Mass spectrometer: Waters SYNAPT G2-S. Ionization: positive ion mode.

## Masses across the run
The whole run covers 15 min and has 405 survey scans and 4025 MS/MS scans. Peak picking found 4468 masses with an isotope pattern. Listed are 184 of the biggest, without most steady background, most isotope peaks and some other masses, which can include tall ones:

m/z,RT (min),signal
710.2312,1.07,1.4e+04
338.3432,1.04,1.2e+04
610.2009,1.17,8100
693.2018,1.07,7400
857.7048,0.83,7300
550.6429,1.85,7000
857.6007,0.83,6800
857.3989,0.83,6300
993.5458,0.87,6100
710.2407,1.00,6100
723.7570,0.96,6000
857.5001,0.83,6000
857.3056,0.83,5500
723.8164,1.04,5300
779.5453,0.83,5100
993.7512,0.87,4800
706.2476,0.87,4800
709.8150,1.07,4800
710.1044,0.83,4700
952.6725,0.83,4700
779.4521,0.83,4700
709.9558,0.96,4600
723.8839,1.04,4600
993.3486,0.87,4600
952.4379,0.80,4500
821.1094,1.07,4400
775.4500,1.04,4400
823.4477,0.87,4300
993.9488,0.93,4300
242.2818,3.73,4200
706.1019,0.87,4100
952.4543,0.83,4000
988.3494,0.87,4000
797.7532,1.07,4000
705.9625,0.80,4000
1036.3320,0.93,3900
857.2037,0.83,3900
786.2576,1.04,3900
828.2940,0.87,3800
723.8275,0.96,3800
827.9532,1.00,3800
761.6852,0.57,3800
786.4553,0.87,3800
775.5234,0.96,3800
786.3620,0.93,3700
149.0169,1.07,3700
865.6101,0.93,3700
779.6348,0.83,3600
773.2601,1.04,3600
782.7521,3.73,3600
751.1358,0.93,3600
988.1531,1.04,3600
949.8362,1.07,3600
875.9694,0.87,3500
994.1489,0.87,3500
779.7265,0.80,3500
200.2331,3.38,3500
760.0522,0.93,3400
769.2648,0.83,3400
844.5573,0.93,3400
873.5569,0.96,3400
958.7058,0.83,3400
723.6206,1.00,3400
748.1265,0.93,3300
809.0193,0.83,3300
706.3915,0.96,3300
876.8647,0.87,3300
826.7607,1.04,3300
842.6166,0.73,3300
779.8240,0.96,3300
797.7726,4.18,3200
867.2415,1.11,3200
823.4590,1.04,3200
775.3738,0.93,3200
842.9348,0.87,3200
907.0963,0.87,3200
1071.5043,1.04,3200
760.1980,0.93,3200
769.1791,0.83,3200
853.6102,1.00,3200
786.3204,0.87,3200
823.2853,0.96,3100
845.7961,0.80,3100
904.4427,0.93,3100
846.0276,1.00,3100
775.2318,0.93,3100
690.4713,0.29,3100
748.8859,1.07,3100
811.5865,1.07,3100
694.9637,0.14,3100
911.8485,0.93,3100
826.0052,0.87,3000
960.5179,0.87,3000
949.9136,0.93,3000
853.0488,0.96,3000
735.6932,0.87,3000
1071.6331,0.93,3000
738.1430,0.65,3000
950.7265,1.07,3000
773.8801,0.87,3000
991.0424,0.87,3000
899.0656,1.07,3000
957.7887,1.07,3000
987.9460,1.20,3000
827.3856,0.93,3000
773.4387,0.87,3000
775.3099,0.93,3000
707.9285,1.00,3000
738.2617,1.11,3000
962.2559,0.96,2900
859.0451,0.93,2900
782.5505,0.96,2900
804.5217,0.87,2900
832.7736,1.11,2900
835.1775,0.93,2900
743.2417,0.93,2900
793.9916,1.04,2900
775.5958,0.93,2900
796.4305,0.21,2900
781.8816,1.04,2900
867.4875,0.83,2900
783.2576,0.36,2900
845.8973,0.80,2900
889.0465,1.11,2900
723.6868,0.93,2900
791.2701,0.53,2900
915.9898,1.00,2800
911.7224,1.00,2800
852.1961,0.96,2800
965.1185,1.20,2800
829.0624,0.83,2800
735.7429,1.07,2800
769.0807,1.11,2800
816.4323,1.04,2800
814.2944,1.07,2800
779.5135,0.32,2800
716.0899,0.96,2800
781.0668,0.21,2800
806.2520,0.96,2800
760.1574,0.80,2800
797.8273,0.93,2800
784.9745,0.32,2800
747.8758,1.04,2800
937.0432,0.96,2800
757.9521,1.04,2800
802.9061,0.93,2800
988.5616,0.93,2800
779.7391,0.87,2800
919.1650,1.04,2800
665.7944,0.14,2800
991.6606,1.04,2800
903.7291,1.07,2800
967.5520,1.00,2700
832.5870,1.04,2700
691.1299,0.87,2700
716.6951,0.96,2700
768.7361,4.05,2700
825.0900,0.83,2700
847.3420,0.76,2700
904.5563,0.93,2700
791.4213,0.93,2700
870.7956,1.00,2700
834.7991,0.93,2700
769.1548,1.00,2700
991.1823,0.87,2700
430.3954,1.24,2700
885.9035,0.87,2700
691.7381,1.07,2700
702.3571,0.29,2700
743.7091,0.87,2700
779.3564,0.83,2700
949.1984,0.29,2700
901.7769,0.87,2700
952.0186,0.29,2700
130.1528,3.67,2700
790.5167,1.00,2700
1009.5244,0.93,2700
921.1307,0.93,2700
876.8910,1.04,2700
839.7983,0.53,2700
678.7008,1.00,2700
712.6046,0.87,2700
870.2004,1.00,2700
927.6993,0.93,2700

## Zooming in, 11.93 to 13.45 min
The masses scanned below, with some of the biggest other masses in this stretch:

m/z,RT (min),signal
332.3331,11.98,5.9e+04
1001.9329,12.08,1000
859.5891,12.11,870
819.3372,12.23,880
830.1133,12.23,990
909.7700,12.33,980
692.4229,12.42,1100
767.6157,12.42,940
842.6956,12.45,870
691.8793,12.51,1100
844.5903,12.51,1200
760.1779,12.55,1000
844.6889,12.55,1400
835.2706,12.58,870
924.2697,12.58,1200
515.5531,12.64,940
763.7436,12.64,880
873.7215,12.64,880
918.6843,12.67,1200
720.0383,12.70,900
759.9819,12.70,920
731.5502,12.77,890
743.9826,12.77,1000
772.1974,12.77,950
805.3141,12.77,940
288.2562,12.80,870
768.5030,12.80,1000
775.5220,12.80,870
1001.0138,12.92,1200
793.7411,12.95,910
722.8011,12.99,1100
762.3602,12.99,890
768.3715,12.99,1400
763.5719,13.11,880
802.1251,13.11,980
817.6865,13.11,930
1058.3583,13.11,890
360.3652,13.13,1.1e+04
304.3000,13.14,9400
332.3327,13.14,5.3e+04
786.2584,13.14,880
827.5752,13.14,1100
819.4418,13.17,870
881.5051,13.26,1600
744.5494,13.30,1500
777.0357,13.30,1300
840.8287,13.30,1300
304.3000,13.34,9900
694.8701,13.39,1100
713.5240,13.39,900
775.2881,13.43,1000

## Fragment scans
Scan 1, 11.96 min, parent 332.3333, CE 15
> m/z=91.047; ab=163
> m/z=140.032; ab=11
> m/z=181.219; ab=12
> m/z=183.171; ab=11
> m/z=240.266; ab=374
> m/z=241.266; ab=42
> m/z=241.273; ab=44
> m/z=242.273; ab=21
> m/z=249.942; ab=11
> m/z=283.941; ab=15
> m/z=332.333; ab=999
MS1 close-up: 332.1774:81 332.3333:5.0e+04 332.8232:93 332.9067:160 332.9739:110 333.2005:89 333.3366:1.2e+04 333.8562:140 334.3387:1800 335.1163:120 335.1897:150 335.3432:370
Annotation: [M]+ of C23H42N: Benzyl-dimethyl-tetradecylammonium, CCCCCCCCCCCCCC[N+](C)(C)Cc1ccccc1, or an isomer much like it. Likely class: Benzene and substituted derivatives.
Annotated peaks: 332.333: precursor; 240.266: C16H34N+ loss of C7H8

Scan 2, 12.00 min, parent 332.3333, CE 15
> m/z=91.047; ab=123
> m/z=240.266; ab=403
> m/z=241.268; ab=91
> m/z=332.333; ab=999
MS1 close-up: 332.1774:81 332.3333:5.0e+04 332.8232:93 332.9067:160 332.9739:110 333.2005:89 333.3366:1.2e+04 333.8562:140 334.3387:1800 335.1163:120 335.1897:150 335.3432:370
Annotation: [M]+ of C23H42N: Benzyl-dimethyl-tetradecylammonium, CCCCCCCCCCCCCC[N+](C)(C)Cc1ccccc1, or an isomer much like it.
Annotated peaks: 332.333: precursor; 240.266: C16H34N+ loss of C7H8

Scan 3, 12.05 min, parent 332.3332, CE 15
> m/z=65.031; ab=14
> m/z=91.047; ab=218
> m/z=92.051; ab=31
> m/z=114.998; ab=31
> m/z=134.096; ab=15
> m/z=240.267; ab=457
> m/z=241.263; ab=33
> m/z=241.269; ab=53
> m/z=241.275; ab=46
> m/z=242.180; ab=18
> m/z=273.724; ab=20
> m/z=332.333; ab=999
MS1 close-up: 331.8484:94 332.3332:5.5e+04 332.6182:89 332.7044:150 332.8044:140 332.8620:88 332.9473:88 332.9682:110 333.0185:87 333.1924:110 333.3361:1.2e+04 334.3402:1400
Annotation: [M]+ of C23H42N: Benzyl-dimethyl-tetradecylammonium, CCCCCCCCCCCCCC[N+](C)(C)Cc1ccccc1, or an isomer much like it. Likely class: Benzene and substituted derivatives.
Annotated peaks: 332.333: precursor; 240.267: C16H34N+ loss of C7H8

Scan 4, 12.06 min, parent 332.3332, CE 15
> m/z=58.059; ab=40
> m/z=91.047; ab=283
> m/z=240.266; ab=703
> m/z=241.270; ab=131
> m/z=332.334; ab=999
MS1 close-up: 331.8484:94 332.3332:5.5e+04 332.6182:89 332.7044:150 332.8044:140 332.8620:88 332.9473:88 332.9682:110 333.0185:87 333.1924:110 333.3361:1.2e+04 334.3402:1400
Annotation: [M]+ of C23H42N: Benzyl-dimethyl-tetradecylammonium, CCCCCCCCCCCCCC[N+](C)(C)Cc1ccccc1, or an isomer much like it.
Annotated peaks: 240.266: C16H34N+ loss of C7H8

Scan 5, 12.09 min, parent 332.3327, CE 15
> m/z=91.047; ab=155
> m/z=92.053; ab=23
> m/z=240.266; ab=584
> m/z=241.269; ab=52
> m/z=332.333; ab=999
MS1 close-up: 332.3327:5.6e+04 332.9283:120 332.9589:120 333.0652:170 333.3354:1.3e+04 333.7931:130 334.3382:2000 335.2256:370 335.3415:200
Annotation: [M]+ of C23H42N: Benzyl-dimethyl-tetradecylammonium, CCCCCCCCCCCCCC[N+](C)(C)Cc1ccccc1, or an isomer much like it. Likely class: Benzene and substituted derivatives.
Annotated peaks: 332.333: precursor; 240.266: C16H34N+ loss of C7H8

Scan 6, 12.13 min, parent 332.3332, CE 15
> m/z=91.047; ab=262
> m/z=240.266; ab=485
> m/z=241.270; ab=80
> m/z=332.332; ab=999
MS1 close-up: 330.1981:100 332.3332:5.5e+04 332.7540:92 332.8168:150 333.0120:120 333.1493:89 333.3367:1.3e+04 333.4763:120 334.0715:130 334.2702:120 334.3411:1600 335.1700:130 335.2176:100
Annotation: [M]+ of C23H42N: Benzyl-dimethyl-tetradecylammonium, CCCCCCCCCCCCCC[N+](C)(C)Cc1ccccc1, or an isomer much like it. Likely class: Benzene and substituted derivatives.
Annotated peaks: 332.332: precursor; 240.266: C16H34N+ loss of C7H8

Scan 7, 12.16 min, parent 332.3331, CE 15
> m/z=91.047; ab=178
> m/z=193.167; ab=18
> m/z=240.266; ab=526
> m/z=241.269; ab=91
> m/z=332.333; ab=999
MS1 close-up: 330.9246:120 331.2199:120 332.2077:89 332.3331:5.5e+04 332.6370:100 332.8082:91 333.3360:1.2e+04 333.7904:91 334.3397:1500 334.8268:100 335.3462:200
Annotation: [M]+ of C23H42N: Benzyl-dimethyl-tetradecylammonium, CCCCCCCCCCCCCC[N+](C)(C)Cc1ccccc1, or an isomer much like it. Likely class: Benzene and substituted derivatives.
Annotated peaks: 332.333: precursor; 240.266: C16H34N+ loss of C7H8

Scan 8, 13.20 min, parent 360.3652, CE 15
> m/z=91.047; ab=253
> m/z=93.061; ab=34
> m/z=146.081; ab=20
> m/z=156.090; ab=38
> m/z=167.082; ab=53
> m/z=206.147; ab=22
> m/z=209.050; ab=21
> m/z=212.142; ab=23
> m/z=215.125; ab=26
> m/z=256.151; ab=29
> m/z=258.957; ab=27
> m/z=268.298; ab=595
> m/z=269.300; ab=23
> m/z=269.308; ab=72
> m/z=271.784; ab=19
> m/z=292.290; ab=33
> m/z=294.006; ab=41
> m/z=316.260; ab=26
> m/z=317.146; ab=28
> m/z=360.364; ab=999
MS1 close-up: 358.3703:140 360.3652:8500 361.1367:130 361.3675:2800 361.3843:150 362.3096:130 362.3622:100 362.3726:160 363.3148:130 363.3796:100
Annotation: [M]+ of C25H46N; a weak lead is Cetalkonium, CCCCCCCCCCCCCCCC[N+](C)(C)Cc1ccccc1 or something close to it. This scan alone may not settle the call.
Annotated peaks: 360.364: precursor; 268.298: C18H38N+ loss of C7H8

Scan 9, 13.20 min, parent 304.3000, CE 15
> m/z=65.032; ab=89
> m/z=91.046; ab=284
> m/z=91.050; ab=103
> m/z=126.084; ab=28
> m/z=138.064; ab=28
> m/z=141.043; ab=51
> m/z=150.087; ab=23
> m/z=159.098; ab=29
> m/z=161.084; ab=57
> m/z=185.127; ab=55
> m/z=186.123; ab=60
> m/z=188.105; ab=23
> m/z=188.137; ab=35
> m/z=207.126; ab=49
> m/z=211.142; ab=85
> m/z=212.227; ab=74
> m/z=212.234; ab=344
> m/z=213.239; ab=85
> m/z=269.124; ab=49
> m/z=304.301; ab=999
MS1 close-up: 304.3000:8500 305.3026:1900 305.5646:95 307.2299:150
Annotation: Best ion formula, uncertain: C21H38N+.

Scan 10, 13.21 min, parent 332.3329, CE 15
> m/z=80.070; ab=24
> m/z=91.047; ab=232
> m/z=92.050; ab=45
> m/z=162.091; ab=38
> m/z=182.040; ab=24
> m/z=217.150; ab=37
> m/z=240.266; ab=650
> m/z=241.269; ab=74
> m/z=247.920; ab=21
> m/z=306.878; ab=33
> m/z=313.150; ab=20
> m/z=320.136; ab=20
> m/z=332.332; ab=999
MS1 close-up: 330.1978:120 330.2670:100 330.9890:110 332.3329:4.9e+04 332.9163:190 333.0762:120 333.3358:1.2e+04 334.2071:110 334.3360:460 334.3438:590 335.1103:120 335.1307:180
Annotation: [M]+ of C23H42N; a weak lead is Benzyl-dimethyl-tetradecylammonium, CCCCCCCCCCCCCC[N+](C)(C)Cc1ccccc1 or something close to it. Likely class: Benzene and substituted derivatives. This scan alone may not settle the call.
Annotated peaks: 332.332: precursor; 240.266: C16H34N+ loss of C7H8

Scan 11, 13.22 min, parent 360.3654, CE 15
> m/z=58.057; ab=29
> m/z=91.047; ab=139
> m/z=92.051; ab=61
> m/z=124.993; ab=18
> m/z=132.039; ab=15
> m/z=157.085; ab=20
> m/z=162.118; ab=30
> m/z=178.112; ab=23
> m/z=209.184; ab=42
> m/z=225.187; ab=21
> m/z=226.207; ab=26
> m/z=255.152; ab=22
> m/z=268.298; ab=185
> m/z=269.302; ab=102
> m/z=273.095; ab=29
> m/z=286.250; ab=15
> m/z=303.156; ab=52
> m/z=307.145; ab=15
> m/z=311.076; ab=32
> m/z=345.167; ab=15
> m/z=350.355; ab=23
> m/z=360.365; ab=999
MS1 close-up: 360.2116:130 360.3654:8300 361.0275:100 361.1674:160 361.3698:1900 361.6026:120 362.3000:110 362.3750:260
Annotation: Best ion formula, uncertain: C25H46N+. This scan alone may not settle the call.

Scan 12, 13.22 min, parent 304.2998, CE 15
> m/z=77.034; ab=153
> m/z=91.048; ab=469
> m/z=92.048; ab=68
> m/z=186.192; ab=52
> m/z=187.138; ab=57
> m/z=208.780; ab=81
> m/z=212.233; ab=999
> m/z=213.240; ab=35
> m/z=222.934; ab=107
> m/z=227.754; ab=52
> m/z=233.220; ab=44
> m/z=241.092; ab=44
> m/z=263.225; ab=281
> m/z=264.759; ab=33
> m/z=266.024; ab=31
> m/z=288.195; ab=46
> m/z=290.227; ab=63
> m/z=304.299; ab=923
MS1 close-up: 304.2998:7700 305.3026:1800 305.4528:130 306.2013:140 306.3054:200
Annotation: Composition C21H38N+; not identified further. This scan alone may not settle the call. Much of the strong signal is not assigned to this ion.

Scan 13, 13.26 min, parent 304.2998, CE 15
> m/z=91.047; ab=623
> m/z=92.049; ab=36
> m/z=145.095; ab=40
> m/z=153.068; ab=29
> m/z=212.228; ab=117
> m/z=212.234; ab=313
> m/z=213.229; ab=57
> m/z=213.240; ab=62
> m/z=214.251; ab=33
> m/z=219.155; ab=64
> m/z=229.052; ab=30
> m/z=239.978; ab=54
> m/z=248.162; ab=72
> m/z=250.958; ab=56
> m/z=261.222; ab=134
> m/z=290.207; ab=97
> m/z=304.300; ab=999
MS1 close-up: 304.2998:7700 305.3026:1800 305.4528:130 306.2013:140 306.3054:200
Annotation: Best ion formula, uncertain: C21H38N+.

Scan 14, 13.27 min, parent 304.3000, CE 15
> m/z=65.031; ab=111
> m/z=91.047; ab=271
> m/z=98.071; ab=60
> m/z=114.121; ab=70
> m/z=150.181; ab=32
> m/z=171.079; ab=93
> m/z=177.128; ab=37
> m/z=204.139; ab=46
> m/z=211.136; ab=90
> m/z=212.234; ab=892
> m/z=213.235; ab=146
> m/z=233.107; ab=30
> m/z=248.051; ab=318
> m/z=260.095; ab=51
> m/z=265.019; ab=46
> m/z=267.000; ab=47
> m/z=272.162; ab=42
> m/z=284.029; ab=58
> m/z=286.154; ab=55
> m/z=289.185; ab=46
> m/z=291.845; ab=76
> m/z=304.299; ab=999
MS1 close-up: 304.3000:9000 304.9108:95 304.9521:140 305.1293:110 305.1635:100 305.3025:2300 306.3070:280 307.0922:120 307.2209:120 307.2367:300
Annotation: [M]+ of C21H38N; a weak lead is Benzododecinium, CCCCCCCCCCCC[N+](C)(C)Cc1ccccc1 or something close to it.

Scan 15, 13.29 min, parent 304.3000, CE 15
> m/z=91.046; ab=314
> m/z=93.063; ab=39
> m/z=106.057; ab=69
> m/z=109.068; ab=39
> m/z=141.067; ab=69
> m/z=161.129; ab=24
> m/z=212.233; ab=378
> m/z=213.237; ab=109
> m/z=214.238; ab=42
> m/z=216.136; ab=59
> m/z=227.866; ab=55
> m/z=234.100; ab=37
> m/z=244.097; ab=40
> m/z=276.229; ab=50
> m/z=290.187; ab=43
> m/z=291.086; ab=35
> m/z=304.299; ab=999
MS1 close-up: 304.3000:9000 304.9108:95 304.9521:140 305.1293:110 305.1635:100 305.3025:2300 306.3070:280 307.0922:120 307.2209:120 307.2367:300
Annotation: Composition C21H38N+; not identified further. This scan alone may not settle the call.

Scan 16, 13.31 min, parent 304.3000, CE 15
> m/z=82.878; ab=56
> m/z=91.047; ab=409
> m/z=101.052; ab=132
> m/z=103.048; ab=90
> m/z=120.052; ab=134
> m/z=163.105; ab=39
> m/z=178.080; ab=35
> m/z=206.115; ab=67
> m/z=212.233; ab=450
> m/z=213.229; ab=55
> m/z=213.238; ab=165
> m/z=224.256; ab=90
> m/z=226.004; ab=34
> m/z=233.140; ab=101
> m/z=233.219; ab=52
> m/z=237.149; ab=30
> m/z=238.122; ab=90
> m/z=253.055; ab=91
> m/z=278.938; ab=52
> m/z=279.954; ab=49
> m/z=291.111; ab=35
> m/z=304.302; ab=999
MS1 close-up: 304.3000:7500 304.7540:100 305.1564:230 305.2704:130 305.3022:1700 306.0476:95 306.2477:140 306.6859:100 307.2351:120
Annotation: Composition C21H38N+; not identified further. This scan alone may not settle the call. Much of the strong signal is not assigned to this ion.

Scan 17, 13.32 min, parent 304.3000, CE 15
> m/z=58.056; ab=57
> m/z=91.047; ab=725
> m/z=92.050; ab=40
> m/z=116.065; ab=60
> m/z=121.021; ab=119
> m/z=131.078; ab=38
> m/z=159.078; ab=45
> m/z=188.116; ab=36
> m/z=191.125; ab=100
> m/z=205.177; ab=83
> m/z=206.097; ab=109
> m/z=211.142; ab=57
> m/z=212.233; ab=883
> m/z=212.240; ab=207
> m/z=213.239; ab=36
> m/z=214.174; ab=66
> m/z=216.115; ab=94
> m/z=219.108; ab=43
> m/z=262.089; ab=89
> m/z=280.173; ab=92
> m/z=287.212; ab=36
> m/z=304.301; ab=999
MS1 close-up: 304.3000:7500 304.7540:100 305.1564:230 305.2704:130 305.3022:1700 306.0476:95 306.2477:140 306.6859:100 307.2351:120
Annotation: Best ion formula, uncertain: C21H38N+. Much of the strong signal is not assigned to this ion.

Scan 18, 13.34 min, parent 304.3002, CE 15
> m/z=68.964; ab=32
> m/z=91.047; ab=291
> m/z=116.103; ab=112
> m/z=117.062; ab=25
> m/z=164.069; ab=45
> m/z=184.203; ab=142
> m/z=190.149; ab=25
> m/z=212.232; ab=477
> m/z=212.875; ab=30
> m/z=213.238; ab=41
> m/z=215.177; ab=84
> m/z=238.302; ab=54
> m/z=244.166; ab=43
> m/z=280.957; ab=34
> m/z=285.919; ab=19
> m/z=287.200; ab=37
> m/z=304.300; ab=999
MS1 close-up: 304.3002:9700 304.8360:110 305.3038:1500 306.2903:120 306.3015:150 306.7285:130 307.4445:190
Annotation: Best ion formula, uncertain: C21H38N+. Much of the strong signal is not assigned to this ion.

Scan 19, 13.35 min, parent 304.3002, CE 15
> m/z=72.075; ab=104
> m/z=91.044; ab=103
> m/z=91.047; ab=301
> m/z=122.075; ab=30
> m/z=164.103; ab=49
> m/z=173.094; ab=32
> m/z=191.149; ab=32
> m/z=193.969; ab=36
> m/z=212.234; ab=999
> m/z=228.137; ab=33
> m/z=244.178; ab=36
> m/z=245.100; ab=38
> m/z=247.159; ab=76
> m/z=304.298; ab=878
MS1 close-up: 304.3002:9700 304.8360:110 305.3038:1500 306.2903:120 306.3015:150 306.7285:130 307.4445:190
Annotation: [M]+ of C21H38N; a weak lead is Benzododecinium, CCCCCCCCCCCC[N+](C)(C)Cc1ccccc1 or something close to it.
Annotated peaks: 304.298: precursor; 212.234: C14H30N+ loss of C7H8
Candidates for C21H38N [M]+, with the chance of each: Benzododecinium, CCCCCCCCCCCC[N+](C)(C)Cc1ccccc1 (0.44); other (0.56)

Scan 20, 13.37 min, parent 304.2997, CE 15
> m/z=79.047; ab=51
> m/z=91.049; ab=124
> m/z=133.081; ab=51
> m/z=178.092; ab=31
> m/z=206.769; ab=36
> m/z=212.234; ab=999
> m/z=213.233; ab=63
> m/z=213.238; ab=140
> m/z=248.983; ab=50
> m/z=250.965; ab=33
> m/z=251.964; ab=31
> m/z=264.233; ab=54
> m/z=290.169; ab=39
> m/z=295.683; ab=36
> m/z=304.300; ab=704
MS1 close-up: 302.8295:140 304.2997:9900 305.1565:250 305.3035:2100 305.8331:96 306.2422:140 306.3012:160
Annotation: [M]+ of C21H38N: Benzododecinium, CCCCCCCCCCCC[N+](C)(C)Cc1ccccc1, or an isomer much like it. Likely class: Benzene and substituted derivatives. This scan alone may not settle the call.
Annotated peaks: 304.300: precursor; 212.234: C14H30N+ loss of C7H8

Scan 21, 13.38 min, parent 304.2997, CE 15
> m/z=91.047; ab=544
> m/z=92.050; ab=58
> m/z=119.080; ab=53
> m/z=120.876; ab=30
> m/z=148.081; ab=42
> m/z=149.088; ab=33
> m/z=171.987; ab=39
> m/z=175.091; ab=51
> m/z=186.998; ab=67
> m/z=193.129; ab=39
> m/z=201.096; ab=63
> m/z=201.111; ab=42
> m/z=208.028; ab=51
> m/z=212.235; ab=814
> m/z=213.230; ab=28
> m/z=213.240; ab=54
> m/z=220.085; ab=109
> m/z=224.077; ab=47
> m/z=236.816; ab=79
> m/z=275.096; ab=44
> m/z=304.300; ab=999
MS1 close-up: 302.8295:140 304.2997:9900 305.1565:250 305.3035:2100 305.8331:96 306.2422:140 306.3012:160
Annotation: [M]+ of C21H38N; a weak lead is Benzododecinium, CCCCCCCCCCCC[N+](C)(C)Cc1ccccc1 or something close to it.
Annotated peaks: 304.300: precursor; 212.235: C14H30N+ loss of C7H8
Candidates for C21H38N [M]+, with the chance of each: Benzododecinium, CCCCCCCCCCCC[N+](C)(C)Cc1ccccc1 (0.44); other (0.56)

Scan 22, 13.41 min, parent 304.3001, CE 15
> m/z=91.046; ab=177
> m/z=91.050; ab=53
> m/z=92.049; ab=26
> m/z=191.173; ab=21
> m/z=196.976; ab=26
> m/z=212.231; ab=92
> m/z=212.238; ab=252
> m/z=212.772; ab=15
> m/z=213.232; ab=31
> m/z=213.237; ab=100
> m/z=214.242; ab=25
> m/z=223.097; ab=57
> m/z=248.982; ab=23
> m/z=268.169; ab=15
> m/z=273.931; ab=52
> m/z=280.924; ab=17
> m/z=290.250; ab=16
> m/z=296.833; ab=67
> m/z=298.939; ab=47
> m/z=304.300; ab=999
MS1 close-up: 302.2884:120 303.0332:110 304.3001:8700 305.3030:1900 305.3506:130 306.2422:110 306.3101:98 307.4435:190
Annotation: Composition C21H38N+; not identified further. This scan alone may not settle the call.

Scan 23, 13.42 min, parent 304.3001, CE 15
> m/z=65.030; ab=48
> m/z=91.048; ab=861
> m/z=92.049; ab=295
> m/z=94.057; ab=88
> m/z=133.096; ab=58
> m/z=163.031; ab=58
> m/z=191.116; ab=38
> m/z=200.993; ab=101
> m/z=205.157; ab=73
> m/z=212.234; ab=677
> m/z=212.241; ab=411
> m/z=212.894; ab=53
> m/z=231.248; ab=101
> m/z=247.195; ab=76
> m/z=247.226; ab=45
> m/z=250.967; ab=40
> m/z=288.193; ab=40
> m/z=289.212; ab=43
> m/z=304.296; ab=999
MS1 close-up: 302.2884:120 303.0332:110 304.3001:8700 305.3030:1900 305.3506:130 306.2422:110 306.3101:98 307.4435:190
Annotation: Best ion formula, uncertain: C21H38N+. Much of the strong signal is not assigned to this ion.

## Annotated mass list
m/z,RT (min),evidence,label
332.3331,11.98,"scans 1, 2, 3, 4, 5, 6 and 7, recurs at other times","Benzyl-dimethyl-tetradecylammonium or an isomer, C23H42N [M]+, usually a lab contaminant (perhaps background, or a peak's tail)"
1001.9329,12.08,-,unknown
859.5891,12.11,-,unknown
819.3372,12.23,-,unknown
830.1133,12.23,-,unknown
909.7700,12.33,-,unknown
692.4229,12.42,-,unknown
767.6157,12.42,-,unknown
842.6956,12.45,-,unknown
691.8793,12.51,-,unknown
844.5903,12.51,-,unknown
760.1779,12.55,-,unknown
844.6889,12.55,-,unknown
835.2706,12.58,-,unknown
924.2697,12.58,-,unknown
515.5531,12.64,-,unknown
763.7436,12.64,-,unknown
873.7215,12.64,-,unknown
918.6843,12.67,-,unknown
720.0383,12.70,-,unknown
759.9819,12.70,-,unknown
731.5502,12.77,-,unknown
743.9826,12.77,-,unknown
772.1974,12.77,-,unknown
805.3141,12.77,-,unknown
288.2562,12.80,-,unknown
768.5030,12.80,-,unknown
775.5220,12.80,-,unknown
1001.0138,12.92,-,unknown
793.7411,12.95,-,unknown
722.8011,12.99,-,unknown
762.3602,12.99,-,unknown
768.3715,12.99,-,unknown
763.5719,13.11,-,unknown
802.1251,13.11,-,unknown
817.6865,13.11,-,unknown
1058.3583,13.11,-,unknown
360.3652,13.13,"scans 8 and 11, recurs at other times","tentatively Cetalkonium or an isomer, C25H46N [M]+, usually a lab contaminant (perhaps background, or a peak's tail)"
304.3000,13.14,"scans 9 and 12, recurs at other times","tentatively C21H38N+ (perhaps background, or a peak's tail)"
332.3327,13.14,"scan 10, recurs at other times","tentatively Benzyl-dimethyl-tetradecylammonium or an isomer, C23H42N [M]+, usually a lab contaminant (perhaps background, or a peak's tail)"
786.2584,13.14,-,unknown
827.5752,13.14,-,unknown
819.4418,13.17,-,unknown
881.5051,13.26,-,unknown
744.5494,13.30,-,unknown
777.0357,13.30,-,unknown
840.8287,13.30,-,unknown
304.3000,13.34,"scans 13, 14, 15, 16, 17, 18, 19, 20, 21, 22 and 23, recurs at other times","likely Benzododecinium or an isomer, C21H38N [M]+, usually a lab contaminant (perhaps background, or a peak's tail)"
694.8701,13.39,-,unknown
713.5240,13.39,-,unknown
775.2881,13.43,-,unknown